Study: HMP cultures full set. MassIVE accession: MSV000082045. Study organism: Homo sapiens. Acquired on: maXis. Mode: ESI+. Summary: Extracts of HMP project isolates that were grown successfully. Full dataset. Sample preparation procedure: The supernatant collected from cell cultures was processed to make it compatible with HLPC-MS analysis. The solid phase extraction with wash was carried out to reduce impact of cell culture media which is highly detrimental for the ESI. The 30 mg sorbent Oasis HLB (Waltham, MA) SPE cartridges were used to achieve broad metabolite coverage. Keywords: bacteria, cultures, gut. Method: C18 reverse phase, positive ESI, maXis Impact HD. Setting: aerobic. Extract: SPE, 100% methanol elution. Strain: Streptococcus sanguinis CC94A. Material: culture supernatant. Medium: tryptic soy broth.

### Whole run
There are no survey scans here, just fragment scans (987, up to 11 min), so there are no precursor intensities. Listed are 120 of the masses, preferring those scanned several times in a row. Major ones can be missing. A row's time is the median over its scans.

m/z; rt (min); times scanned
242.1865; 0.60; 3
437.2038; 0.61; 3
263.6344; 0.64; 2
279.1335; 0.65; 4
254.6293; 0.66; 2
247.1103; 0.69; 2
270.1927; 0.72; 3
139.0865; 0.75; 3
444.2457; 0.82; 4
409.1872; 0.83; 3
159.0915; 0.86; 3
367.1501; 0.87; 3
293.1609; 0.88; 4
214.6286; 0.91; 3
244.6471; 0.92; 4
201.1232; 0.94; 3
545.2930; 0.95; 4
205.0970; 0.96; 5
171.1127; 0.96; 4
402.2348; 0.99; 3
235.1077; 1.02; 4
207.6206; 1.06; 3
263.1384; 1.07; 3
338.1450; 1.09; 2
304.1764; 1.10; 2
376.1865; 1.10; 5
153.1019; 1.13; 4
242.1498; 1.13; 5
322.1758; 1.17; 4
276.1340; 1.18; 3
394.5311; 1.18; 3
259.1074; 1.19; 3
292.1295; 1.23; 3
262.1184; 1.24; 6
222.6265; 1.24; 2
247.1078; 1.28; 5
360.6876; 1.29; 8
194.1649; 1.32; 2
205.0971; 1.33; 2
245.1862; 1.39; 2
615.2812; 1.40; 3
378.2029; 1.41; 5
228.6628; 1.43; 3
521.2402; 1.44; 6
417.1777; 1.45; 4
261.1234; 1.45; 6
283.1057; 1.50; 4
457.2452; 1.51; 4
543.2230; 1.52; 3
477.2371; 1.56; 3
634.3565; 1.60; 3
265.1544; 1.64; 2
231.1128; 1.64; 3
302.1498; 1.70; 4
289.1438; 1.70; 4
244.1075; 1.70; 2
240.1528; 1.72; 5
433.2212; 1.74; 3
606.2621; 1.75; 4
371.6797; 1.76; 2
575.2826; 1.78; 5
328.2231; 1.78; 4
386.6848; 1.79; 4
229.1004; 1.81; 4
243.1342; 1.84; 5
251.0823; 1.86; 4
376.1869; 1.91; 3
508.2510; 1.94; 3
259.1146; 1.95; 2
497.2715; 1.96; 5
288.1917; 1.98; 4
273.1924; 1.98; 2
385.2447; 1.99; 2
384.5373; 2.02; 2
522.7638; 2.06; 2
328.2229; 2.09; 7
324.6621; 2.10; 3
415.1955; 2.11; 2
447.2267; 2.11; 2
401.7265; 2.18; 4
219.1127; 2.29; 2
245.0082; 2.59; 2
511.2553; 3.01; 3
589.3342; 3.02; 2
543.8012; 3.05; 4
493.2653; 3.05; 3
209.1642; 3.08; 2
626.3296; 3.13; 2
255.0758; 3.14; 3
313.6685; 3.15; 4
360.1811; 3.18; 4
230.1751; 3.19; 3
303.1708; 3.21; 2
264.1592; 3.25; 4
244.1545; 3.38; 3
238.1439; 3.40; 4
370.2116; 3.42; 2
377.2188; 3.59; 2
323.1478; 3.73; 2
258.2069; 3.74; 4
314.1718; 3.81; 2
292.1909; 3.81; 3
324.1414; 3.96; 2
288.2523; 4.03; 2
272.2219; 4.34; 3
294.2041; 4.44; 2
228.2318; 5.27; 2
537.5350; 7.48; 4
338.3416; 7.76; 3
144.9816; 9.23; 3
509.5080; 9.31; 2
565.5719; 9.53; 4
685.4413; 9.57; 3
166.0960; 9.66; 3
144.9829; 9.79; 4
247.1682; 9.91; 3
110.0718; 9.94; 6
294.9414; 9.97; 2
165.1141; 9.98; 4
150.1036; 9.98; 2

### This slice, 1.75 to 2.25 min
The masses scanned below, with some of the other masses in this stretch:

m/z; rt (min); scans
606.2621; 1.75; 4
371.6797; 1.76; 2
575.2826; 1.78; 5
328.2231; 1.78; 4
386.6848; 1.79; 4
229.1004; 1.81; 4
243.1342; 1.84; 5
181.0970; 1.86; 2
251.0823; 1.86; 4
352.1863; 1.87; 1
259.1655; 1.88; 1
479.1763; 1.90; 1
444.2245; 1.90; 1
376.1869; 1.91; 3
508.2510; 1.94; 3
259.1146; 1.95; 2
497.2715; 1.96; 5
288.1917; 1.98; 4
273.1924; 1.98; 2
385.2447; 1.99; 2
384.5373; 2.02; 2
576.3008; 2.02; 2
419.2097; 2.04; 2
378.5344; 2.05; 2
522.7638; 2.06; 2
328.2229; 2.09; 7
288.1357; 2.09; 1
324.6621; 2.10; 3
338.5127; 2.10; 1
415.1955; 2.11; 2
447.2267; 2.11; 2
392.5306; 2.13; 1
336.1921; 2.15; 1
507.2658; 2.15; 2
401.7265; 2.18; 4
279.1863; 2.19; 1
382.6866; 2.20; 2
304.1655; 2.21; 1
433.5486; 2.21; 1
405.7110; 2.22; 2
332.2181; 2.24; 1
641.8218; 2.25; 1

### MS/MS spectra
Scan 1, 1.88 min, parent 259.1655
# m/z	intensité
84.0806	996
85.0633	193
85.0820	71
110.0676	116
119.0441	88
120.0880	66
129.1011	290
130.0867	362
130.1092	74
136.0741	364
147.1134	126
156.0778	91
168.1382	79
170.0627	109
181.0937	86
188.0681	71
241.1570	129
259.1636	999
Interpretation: Ion C12H23N2O4+, likely [M+H]+ of C12H22N2O4; structure open. Estimated probability 0.84. Likely class: Carboxylic acids and derivatives.
Peak formulas, by exact mass: 84.0806 C5H10N+; 119.0441 C3H7N2O3+; 129.1011 C6H13N2O+; 130.0867 C6H12NO2+; 147.1134 C6H15N2O2+; 168.1382 C10H18NO+ (C2H5NO3 lost); 259.1636 C12H23N2O4+ precursor
Structure candidates for C12H22N2O4 [M+H]+, most likely first: 0.10 N6-Cyclopentyloxycarbon-yl-lysine (Cyc), NC(CCCCNC(=O)OC1CCCC1)C(=O)O; 0.04 NCCCCC(NC(=O)C1CCOCC1)C(=O)O (in silico); 0.86 none of these

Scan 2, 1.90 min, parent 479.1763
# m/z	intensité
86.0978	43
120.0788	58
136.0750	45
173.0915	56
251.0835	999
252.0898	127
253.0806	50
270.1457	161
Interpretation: Tentative composition C20H32N4NaO4S2+. This scan alone may not settle the call. Estimated probability 0.81.
Peak formulas, by exact mass: 120.0788 C6H11NNa+; 136.0750 C8H10NO+; 173.0915 C7H13N2O3+

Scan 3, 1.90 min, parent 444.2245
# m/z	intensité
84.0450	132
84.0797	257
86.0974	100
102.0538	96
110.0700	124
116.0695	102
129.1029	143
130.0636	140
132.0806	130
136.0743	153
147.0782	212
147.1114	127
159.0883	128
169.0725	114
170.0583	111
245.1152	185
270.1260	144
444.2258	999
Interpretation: Tentative composition C22H30N5O5+. Estimated probability 0.57.
Peak formulas, by exact mass: 84.0450 C4H6NO+; 84.0797 C5H10N+; 110.0700 C5H8N3+; 116.0695 C5H10NO2+; 129.1029 C6H13N2O+; 132.0806 C9H10N+; 147.0782 C8H9N3+•; 169.0725 C6H9N4O2+; 170.0583 C9H6N4+•; 270.1260 C20H16N+; 444.2258 C22H30N5O5+ precursor
Structure candidates for C22H29N5O5 [M+H]+, most likely first: 0.32 PyroGlu-Trp-Lys, NCCCCC(NC(=O)C(Cc1c[nH]c2ccccc12)NC(=O)C1CCC(=O)N1)C(=O)O; 0.04 NCCCCC(NC(=O)C1CCC(=O)N1)C(=O)NC(Cc1c[nH]c2ccccc12)C(=O)O; 0.64 none of these

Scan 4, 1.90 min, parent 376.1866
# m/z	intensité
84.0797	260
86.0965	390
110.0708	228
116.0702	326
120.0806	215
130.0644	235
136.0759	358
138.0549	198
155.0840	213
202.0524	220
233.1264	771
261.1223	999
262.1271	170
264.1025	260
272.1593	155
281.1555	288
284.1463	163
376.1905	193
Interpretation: Ion C19H26N3O5+, likely [M+H]+ of C19H25N3O5; structure open. Estimated probability 0.81.
Peak formulas, by exact mass: 84.0797 C5H10N+; 86.0965 C5H12N+; 110.0708 C5H8N3+; 116.0702 C5H10NO2+; 120.0806 C8H10N+; 130.0644 C9H8N+; 136.0759 C8H10NO+; 138.0549 C7H8NO2+; 233.1264 C13H17N2O2+; 261.1223 C14H17N2O3+; 264.1025 C17H14NO2+; 272.1593 C12H22N3O4+
Structure candidates for C19H25N3O5 [M+H]+, most likely first: 0.29 Pro-Tyr-Pro, O=C(NC(Cc1ccc(O)cc1)C(=O)N1CCCC1C(=O)O)C1CCCN1; 0.10 Tyr-Pro-Pro, NC(Cc1ccc(O)cc1)C(=O)N1CCCC1C(=O)N1CCCC1C(=O)O; 0.61 none of these

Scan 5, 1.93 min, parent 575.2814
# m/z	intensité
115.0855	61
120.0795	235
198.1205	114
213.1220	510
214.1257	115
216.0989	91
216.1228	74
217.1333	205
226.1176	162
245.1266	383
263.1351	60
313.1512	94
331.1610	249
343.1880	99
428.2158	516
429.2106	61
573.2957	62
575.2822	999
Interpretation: [M+H]+ of C27H38N6O8; a weak lead is NC(=O)CCC(NC(=O)C1CCCN1C(=O)C1CCCN1C(=O)C(N)Cc1ccccc1)C(=O)NC(CO)C(=O)O or something close to it. Estimated probability 0.69.
Peak formulas, by exact mass: 115.0855 C5H11N2O+; 120.0795 C8H10N+; 213.1220 C10H17N2O3+; 217.1333 C13H17N2O+; 226.1176 C10H16N3O3+; 263.1351 C9H19N4O5+; 331.1610 C13H23N4O6+; 575.2822 C27H39N6O8+ precursor

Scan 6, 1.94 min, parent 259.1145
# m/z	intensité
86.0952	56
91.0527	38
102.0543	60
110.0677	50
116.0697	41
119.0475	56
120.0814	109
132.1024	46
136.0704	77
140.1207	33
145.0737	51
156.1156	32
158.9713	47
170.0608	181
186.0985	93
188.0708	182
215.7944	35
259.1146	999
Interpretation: Fragments with one fitting formula: 116.0697 C5H10NO2+, 102.0543 C4H8NO2+, 86.0952 C5H12N+. Formula: undetermined. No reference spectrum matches.

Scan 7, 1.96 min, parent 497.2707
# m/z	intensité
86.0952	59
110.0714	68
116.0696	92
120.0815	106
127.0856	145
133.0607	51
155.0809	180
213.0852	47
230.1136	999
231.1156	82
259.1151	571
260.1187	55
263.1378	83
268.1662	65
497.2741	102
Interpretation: [M+H]+ of C22H36N6O7; a weak lead is CCC(C)C(NC(=O)C1CCCN1C(=O)CN)C(=O)N1CCCC1C(=O)NC(CC(N)=O)C(=O)O or something close to it. Estimated probability 0.51. Likely class: Polypeptides.
Peak formulas, by exact mass: 86.0952 C5H12N+; 110.0714 C5H8N3+; 116.0696 C5H10NO2+; 120.0815 C8H10N+; 127.0856 C6H11N2O+; 133.0607 C4H9N2O3+; 155.0809 C7H11N2O2+; 230.1136 C9H16N3O4+; 259.1151 C8H15N6O4+; 263.1378 C14H19N2O3+; 497.2741 C22H37N6O7+ precursor
Structure candidates for C22H36N6O7 [M+H]+, most likely first: 0.23 CCC(C)C(NC(=O)C1CCCN1C(=O)CN)C(=O)N1CCCC1C(=O)NC(CC(N)=O)C(=O)O; 0.04 CCC(C)C(NC(=O)CNC(=O)C1CCCN1)C(=O)N1CCCC1C(=O)NC(CC(N)=O)C(=O)O (in silico); 0.03 CC(C)CC(NC(=O)C1CCCN1C(=O)CN)C(=O)N1CCCC1C(=O)NC(CC(N)=O)C(=O)O (in silico); 0.70 none of these

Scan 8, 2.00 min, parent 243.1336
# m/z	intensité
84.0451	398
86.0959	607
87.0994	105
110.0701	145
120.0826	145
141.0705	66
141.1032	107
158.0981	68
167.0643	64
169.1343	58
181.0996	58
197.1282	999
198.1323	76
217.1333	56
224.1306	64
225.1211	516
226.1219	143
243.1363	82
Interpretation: Ion C11H19N2O4+, likely [M+H]+ of C11H18N2O4; structure open. Estimated probability 0.70. Likely class: Carboxylic acids and derivatives. This scan alone may not settle the call.
Peak formulas, by exact mass: 84.0451 C4H6NO+; 86.0959 C5H12N+; 197.1282 C10H17N2O2+ (CH2O2 lost)
Structure candidates for C11H18N2O4 [M+H]+, most likely first: 0.08 Pyroglutamylleucine, CC(C)CC(NC(=O)C1CCC(=O)N1)C(=O)O; 0.06 PyroglutamylIsoleucine, CCC(C)C(NC(=O)C1CCC(=O)N1)C(=O)O; 0.86 none of these

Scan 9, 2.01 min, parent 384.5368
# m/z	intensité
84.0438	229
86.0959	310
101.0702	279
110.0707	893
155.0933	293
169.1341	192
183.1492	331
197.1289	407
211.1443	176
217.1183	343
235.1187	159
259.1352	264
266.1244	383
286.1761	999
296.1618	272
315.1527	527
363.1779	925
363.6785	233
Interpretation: Fragments with one fitting formula: 169.1341 C9H17N2O+, 110.0707 C5H8N3+, 101.0702 C4H9N2O+, 86.0959 C5H12N+, 84.0438 C4H6NO+. Formula: undetermined. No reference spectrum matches.

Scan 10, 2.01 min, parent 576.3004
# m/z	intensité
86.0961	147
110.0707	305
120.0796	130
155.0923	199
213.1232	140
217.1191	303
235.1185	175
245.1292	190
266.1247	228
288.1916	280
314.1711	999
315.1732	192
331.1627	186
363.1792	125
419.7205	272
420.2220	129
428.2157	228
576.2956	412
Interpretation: Tentative composition C28H42N5O8+. This scan alone may not settle the call. Estimated probability 0.71.
Peak formulas, by exact mass: 86.0961 C5H12N+; 110.0707 C5H8N3+; 120.0796 C8H10N+; 155.0923 C6H11N4O+; 213.1232 C10H17N2O3+; 217.1191 C9H17N2O4+; 245.1292 C14H17N2O2+; 266.1247 C11H16N5O3+; 288.1916 C13H26N3O4+; 314.1711 C14H24N3O5+; 363.1792 C20H27O6+; 420.2220 C20H30N5O5+; 576.2956 C28H42N5O8+ precursor

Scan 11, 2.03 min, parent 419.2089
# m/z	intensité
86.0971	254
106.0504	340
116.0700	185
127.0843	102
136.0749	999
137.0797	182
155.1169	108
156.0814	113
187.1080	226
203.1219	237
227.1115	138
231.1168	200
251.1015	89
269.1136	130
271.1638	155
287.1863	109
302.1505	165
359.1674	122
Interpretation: Fragments with one fitting formula: 156.0814 C11H10N+, 116.0700 C5H10NO2+, 106.0504 C3H8NO3+, 86.0971 C5H12N+. Formula: undetermined. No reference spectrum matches.

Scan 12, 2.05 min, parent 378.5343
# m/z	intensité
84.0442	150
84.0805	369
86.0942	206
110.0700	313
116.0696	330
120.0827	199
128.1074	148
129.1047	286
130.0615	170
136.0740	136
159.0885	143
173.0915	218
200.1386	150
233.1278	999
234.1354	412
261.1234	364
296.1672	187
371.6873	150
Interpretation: Fragments with one fitting formula: 173.0915 C7H13N2O3+, 128.1074 C7H14NO+, 116.0696 C5H10NO2+, 84.0805 C5H10N+, 84.0442 C4H6NO+. Formula: undetermined. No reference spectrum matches.

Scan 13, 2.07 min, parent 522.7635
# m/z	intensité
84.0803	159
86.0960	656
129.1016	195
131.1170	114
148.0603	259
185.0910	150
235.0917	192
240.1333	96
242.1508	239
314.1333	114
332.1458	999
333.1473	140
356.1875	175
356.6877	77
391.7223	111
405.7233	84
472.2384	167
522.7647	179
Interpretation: Fragments with one fitting formula: 86.0960 C5H12N+, 84.0803 C5H10N+. Formula: undetermined. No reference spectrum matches.

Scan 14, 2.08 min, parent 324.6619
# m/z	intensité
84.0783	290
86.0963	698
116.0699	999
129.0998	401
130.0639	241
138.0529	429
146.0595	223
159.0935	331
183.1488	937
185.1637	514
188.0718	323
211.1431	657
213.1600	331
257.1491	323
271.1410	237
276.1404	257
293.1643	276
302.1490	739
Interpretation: Fragments with one fitting formula: 116.0699 C5H10NO2+, 86.0963 C5H12N+. Formula: undetermined. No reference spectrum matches.

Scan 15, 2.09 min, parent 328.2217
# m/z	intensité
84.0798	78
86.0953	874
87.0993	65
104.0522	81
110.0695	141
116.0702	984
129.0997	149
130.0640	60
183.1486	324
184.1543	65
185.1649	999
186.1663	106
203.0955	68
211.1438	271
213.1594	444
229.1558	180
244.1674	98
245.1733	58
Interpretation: Ion C16H30N3O4+, likely [M+H]+ of C16H29N3O4; structure open. Estimated probability 0.98. Likely class: Carboxylic acids and derivatives.
Peak formulas, by exact mass: 84.0798 C5H10N+; 86.0953 C5H12N+; 116.0702 C5H10NO2+; 130.0640 C9H8N+; 183.1486 C10H19N2O+; 185.1649 C10H21N2O+; 211.1438 C11H19N2O2+; 213.1594 C11H21N2O2+; 229.1558 C14H19N3+•; 245.1733 C13H25O4+ (C3H5N3 lost)
Structure candidates for C16H29N3O4 [M+H]+, most likely first: 0.29 Val-Leu-Pro, CC(C)CC(NC(=O)C(N)C(C)C)C(=O)N1CCCC1C(=O)O; 0.15 Val-Ile-Pro, CCC(C)C(NC(=O)C(N)C(C)C)C(=O)N1CCCC1C(=O)O; 0.03 Ile-Val-Pro, CCC(C)C(N)C(=O)NC(C(=O)N1CCCC1C(=O)O)C(C)C; 0.03 Leu-Val-Pro, CC(C)CC(N)C(=O)NC(C(=O)N1CCCC1C(=O)O)C(C)C; 0.50 none of these

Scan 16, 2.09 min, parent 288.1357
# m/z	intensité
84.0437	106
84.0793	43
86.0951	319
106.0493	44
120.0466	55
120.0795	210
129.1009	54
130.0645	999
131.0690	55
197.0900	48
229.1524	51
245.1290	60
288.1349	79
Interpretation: Tentative composition C15H18N3O3+. This scan alone may not settle the call. Estimated probability 0.77.
Peak formulas, by exact mass: 84.0437 C4H6NO+; 106.0493 C3H8NO3+; 120.0795 C8H10N+; 129.1009 C6H13N2O+; 130.0645 C9H8N+; 245.1290 C14H17N2O2+ (HNCO lost); 288.1349 C15H18N3O3+ precursor

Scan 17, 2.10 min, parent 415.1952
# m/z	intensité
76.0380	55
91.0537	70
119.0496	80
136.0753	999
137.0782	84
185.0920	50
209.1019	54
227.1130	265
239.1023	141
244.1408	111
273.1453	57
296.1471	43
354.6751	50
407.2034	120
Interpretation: Tentative composition C21H27N4O5+. This scan alone may not settle the call. Estimated probability 0.55.
Peak formulas, by exact mass: 91.0537 C7H7+; 119.0496 C8H7O+; 136.0753 C8H10NO+; 185.0920 C8H13N2O3+; 209.1019 C9H13N4O2+; 227.1130 C9H15N4O3+; 239.1023 C11H15N2O4+; 273.1453 C12H21N2O5+

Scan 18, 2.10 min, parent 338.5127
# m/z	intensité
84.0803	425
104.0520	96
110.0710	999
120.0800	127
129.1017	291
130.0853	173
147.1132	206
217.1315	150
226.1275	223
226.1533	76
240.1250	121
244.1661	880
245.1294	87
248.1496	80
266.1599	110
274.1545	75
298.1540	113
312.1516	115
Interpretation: Fragments with one fitting formula: 120.0800 C8H10N+, 84.0803 C5H10N+. Formula: undetermined. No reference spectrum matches.

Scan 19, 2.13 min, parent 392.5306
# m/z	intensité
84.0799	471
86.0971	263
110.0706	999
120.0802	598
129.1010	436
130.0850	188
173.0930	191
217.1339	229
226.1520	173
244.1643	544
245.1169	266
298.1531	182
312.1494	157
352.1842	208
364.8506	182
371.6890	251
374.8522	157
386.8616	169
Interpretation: Fragments with one fitting formula: 120.0802 C8H10N+, 110.0706 C5H8N3+, 86.0971 C5H12N+, 84.0799 C5H10N+. Formula: undetermined. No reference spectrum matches.

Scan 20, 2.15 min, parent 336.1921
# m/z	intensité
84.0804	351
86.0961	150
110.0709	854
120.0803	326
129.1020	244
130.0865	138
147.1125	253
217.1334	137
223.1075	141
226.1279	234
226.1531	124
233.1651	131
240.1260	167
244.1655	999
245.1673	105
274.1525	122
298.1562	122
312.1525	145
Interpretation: [M+H]+ of C17H25N3O4; a weak lead is Leu-Phe-Gly, CC(C)CC(N)C(=O)NC(Cc1ccccc1)C(=O)NCC(=O)O or something close to it. This scan alone may not settle the call. Estimated probability 0.51.
Peak formulas, by exact mass: 84.0804 C5H10N+; 86.0961 C5H12N+; 110.0709 C5H8N3+; 120.0803 C8H10N+; 129.1020 C6H13N2O+; 130.0865 C6H12NO2+; 147.1125 C6H15N2O2+; 217.1334 C13H17N2O+; 223.1075 C11H15N2O3+; 226.1531 C11H20N3O2+; 233.1651 C14H21N2O+; 240.1260 C15H16N2O+•; 244.1655 C11H22N3O3+ (C6H4O lost)
Structure candidates for C17H25N3O4 [M+H]+, most likely first: 0.31 Leu-Phe-Gly, CC(C)CC(N)C(=O)NC(Cc1ccccc1)C(=O)NCC(=O)O; 0.05 Ile-Phe-Gly, CCC(C)C(N)C(=O)NC(Cc1ccccc1)C(=O)NCC(=O)O; 0.64 none of these

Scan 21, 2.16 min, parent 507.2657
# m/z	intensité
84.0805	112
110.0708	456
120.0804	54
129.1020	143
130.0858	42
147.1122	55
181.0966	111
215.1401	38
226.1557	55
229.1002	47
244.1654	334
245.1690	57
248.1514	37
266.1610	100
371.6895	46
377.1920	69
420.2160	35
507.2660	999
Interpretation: Fragments with one fitting formula: 147.1122 C6H15N2O2+, 120.0804 C8H10N+, 84.0805 C5H10N+. Formula: undetermined. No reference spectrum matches.

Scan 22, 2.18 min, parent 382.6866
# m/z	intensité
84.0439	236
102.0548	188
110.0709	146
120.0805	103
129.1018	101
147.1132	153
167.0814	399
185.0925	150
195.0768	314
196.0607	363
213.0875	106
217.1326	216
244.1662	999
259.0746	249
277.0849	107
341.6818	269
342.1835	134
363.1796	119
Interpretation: Fragments with one fitting formula: 120.0805 C8H10N+, 102.0548 C4H8NO2+, 84.0439 C4H6NO+. Formula: undetermined. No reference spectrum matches.

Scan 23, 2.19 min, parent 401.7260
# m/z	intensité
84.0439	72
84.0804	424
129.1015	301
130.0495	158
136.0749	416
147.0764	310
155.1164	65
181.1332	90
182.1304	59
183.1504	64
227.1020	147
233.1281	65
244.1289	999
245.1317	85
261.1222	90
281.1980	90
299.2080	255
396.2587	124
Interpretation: Fragments with one fitting formula: 130.0495 C5H8NO3+, 84.0804 C5H10N+, 84.0439 C4H6NO+. Formula: undetermined. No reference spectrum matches.

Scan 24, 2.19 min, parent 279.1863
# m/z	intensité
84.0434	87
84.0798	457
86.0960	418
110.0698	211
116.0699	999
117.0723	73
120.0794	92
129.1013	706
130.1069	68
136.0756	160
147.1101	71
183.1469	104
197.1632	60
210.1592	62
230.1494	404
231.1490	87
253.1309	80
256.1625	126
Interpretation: Tentative composition C19H23N2+. This scan alone may not settle the call. Some main peaks are unassigned, so the spectrum may be mixed.

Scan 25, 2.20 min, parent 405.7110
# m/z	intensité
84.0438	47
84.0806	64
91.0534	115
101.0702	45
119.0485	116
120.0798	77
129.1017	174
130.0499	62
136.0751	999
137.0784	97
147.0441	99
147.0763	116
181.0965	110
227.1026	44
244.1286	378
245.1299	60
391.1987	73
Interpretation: Fragments with one fitting formula: 130.0499 C5H8NO3+, 120.0798 C8H10N+, 91.0534 C7H7+, 84.0806 C5H10N+. Formula: undetermined. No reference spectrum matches.

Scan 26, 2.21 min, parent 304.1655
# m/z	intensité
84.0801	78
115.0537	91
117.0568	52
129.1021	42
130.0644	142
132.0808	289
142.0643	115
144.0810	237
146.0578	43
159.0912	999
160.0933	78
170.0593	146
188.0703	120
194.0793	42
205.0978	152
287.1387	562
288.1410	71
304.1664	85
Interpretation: [M+H]+ of C16H21N3O3; a weak lead is tryptophylvaline, CC(C)C(NC(=O)C(N)Cc1c[nH]c2ccccc12)C(=O)O or something close to it. Estimated probability 0.57. Likely class: Carboxylic acids and derivatives.
Peak formulas, by exact mass: 84.0801 C5H10N+; 115.0537 C9H7+; 129.1021 C6H13N2O+; 130.0644 C9H8N+; 132.0808 C9H10N+; 142.0643 C10H8N+; 144.0810 C10H10N+; 159.0912 C10H11N2+; 170.0593 C11H8NO+; 188.0703 C11H10NO2+; 205.0978 C11H13N2O2+ (C5H9NO lost); 287.1387 C16H19N2O3+ (NH3 lost); 304.1664 C16H22N3O3+ precursor

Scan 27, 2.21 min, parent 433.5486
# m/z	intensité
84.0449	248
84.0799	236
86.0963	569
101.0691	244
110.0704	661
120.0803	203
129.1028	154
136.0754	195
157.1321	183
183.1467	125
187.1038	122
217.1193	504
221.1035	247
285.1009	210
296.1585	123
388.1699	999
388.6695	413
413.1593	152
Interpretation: Fragments with one fitting formula: 129.1028 C6H13N2O+, 120.0803 C8H10N+, 110.0704 C5H8N3+, 86.0963 C5H12N+, 84.0799 C5H10N+, 84.0449 C4H6NO+. Formula: undetermined. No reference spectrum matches.

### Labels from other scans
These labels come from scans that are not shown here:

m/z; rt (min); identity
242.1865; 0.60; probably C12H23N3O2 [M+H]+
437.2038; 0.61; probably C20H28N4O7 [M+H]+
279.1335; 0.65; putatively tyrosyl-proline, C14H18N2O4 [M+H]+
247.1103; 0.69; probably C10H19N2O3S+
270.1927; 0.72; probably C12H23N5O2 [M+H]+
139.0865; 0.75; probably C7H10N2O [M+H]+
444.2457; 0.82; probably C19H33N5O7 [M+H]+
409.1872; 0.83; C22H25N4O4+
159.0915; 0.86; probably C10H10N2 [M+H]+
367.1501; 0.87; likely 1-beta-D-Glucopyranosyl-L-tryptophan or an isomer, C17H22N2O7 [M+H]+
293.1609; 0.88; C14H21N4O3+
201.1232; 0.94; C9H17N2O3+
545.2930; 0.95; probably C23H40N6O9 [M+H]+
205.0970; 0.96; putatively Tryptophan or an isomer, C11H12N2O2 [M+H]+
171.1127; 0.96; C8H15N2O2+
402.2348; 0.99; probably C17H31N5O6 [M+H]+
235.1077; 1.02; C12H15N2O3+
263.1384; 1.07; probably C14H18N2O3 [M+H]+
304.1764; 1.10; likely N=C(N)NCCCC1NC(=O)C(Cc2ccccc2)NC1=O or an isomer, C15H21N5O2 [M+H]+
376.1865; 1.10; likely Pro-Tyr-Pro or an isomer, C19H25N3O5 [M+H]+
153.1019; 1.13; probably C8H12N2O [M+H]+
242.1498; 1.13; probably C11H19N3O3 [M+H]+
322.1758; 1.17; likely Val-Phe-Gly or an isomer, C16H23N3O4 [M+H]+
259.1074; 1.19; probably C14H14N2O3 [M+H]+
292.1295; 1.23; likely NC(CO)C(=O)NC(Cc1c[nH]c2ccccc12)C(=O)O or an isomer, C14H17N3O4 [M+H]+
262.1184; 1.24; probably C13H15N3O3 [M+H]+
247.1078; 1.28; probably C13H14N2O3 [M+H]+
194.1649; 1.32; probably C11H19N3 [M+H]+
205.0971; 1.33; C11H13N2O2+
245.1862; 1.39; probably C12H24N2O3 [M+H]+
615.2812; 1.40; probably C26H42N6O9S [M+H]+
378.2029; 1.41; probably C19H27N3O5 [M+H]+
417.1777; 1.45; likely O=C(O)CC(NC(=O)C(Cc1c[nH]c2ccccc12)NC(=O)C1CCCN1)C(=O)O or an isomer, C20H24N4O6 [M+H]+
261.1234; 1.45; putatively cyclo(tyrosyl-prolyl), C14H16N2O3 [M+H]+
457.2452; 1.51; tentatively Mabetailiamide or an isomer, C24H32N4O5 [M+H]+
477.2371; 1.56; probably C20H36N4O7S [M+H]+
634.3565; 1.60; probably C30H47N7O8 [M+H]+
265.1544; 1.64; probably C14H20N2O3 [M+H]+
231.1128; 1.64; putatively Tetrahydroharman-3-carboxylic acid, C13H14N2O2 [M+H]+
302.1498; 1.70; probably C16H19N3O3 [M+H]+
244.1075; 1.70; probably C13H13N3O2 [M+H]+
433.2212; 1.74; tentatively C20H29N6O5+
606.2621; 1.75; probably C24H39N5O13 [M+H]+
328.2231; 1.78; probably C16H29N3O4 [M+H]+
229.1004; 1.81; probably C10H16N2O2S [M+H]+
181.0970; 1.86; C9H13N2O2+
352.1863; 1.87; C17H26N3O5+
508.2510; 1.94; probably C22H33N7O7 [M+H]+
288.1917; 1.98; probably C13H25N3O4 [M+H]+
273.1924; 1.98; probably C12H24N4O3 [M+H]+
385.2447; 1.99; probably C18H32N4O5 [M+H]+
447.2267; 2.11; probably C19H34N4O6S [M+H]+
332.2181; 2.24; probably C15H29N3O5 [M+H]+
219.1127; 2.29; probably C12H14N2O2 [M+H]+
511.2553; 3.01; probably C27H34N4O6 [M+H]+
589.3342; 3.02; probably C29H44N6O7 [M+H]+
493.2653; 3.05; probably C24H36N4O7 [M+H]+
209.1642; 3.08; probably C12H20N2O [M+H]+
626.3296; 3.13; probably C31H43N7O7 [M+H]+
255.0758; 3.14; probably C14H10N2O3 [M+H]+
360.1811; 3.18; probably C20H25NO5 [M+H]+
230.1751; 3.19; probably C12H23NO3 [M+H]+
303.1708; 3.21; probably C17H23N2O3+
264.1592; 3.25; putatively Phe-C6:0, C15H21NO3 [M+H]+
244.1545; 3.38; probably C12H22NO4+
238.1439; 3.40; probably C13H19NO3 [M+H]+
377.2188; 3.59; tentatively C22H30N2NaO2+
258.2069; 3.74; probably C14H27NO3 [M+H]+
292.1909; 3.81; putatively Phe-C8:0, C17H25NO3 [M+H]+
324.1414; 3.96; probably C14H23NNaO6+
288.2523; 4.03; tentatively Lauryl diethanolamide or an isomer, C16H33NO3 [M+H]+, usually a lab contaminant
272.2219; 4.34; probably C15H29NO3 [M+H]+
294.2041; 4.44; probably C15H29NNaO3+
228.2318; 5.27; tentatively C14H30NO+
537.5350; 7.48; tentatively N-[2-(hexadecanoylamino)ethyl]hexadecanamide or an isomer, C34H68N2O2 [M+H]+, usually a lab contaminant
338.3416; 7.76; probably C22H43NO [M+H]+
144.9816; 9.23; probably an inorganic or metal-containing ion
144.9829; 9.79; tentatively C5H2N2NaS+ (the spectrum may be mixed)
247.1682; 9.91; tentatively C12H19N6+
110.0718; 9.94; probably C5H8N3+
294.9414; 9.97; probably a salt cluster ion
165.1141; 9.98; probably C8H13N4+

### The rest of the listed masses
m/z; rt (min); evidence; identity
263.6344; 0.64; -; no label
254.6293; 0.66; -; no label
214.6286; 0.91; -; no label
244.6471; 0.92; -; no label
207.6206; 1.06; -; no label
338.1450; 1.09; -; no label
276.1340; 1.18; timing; probably [M+NH4]+ of the molecule that gives 259.1074 (C14H14N2O3)
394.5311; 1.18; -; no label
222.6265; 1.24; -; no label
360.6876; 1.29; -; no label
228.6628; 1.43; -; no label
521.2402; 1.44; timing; probably [2M+H]+ of the molecule that gives 261.1234 (putatively cyclo(tyrosyl-prolyl))
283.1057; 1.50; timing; probably [M+Na]+ of the molecule that gives 261.1234 (putatively cyclo(tyrosyl-prolyl))
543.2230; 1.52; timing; probably [2M+Na]+ of the molecule that gives 261.1234 (putatively cyclo(tyrosyl-prolyl))
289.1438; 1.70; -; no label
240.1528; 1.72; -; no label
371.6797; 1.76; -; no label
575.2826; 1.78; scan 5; tentatively NC(=O)CCC(NC(=O)C1CCCN1C(=O)C1CCCN1C(=O)C(N)Cc1ccccc1)C(=O)NC(CO)C(=O)O or an isomer, C27H38N6O8 [M+H]+
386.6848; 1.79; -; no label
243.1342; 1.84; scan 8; probably C11H18N2O4 [M+H]+
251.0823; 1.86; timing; probably [M+Na]+ of the molecule that gives 229.1004 (C10H16N2O2S)
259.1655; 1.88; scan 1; probably C12H22N2O4 [M+H]+
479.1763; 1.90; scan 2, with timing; probably [2M+Na]+ of the molecule that gives 229.1004 (C10H16N2O2S)
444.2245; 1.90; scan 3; tentatively C22H30N5O5+
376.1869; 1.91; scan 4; probably C19H25N3O5 [M+H]+
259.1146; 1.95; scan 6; no label
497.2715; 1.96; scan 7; tentatively CCC(C)C(NC(=O)C1CCCN1C(=O)CN)C(=O)N1CCCC1C(=O)NC(CC(N)=O)C(=O)O or an isomer, C22H36N6O7 [M+H]+
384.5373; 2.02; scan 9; no label
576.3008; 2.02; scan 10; tentatively C28H42N5O8+
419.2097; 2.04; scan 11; no label
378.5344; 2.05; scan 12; no label
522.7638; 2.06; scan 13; no label
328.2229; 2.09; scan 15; probably C16H29N3O4 [M+H]+
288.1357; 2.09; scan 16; tentatively C15H18N3O3+
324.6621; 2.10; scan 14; no label
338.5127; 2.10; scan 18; no label
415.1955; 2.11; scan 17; tentatively C21H27N4O5+
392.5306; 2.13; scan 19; no label
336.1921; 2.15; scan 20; tentatively Leu-Phe-Gly or an isomer, C17H25N3O4 [M+H]+
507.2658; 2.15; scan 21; no label
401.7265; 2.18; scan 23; no label
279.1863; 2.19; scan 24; tentatively C19H23N2+ (the spectrum may be mixed)
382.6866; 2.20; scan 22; no label
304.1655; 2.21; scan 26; tentatively tryptophylvaline or an isomer, C16H21N3O3 [M+H]+
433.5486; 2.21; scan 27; no label
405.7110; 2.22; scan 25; no label
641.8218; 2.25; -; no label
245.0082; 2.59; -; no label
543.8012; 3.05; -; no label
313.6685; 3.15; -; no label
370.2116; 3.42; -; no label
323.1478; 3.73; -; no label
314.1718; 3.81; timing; probably [M+Na]+ of the molecule that gives 292.1909 (putatively Phe-C8:0)
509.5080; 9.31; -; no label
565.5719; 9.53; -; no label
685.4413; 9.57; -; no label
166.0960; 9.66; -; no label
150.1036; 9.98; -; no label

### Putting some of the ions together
- At 1.19 min, 2 masses probably come from one molecule, C14H14N2O3: 259.1074 [M+H]+ and 276.1340 [M+NH4]+.
- At 1.45 min, 4 masses probably come from one molecule, putatively cyclo(tyrosyl-prolyl) (C14H16N2O3): 261.1234 [M+H]+, 283.1057 [M+Na]+, 521.2402 [2M+H]+ and 543.2230 [2M+Na]+.
- At 1.81 min, 3 masses probably come from one molecule, C10H16N2O2S: 229.1004 [M+H]+, 251.0823 [M+Na]+ and 479.1763 [2M+Na]+.
- At 3.81 min, 2 masses probably come from one molecule, putatively Phe-C8:0 (C17H25NO3): 292.1909 [M+H]+ and 314.1718 [M+Na]+.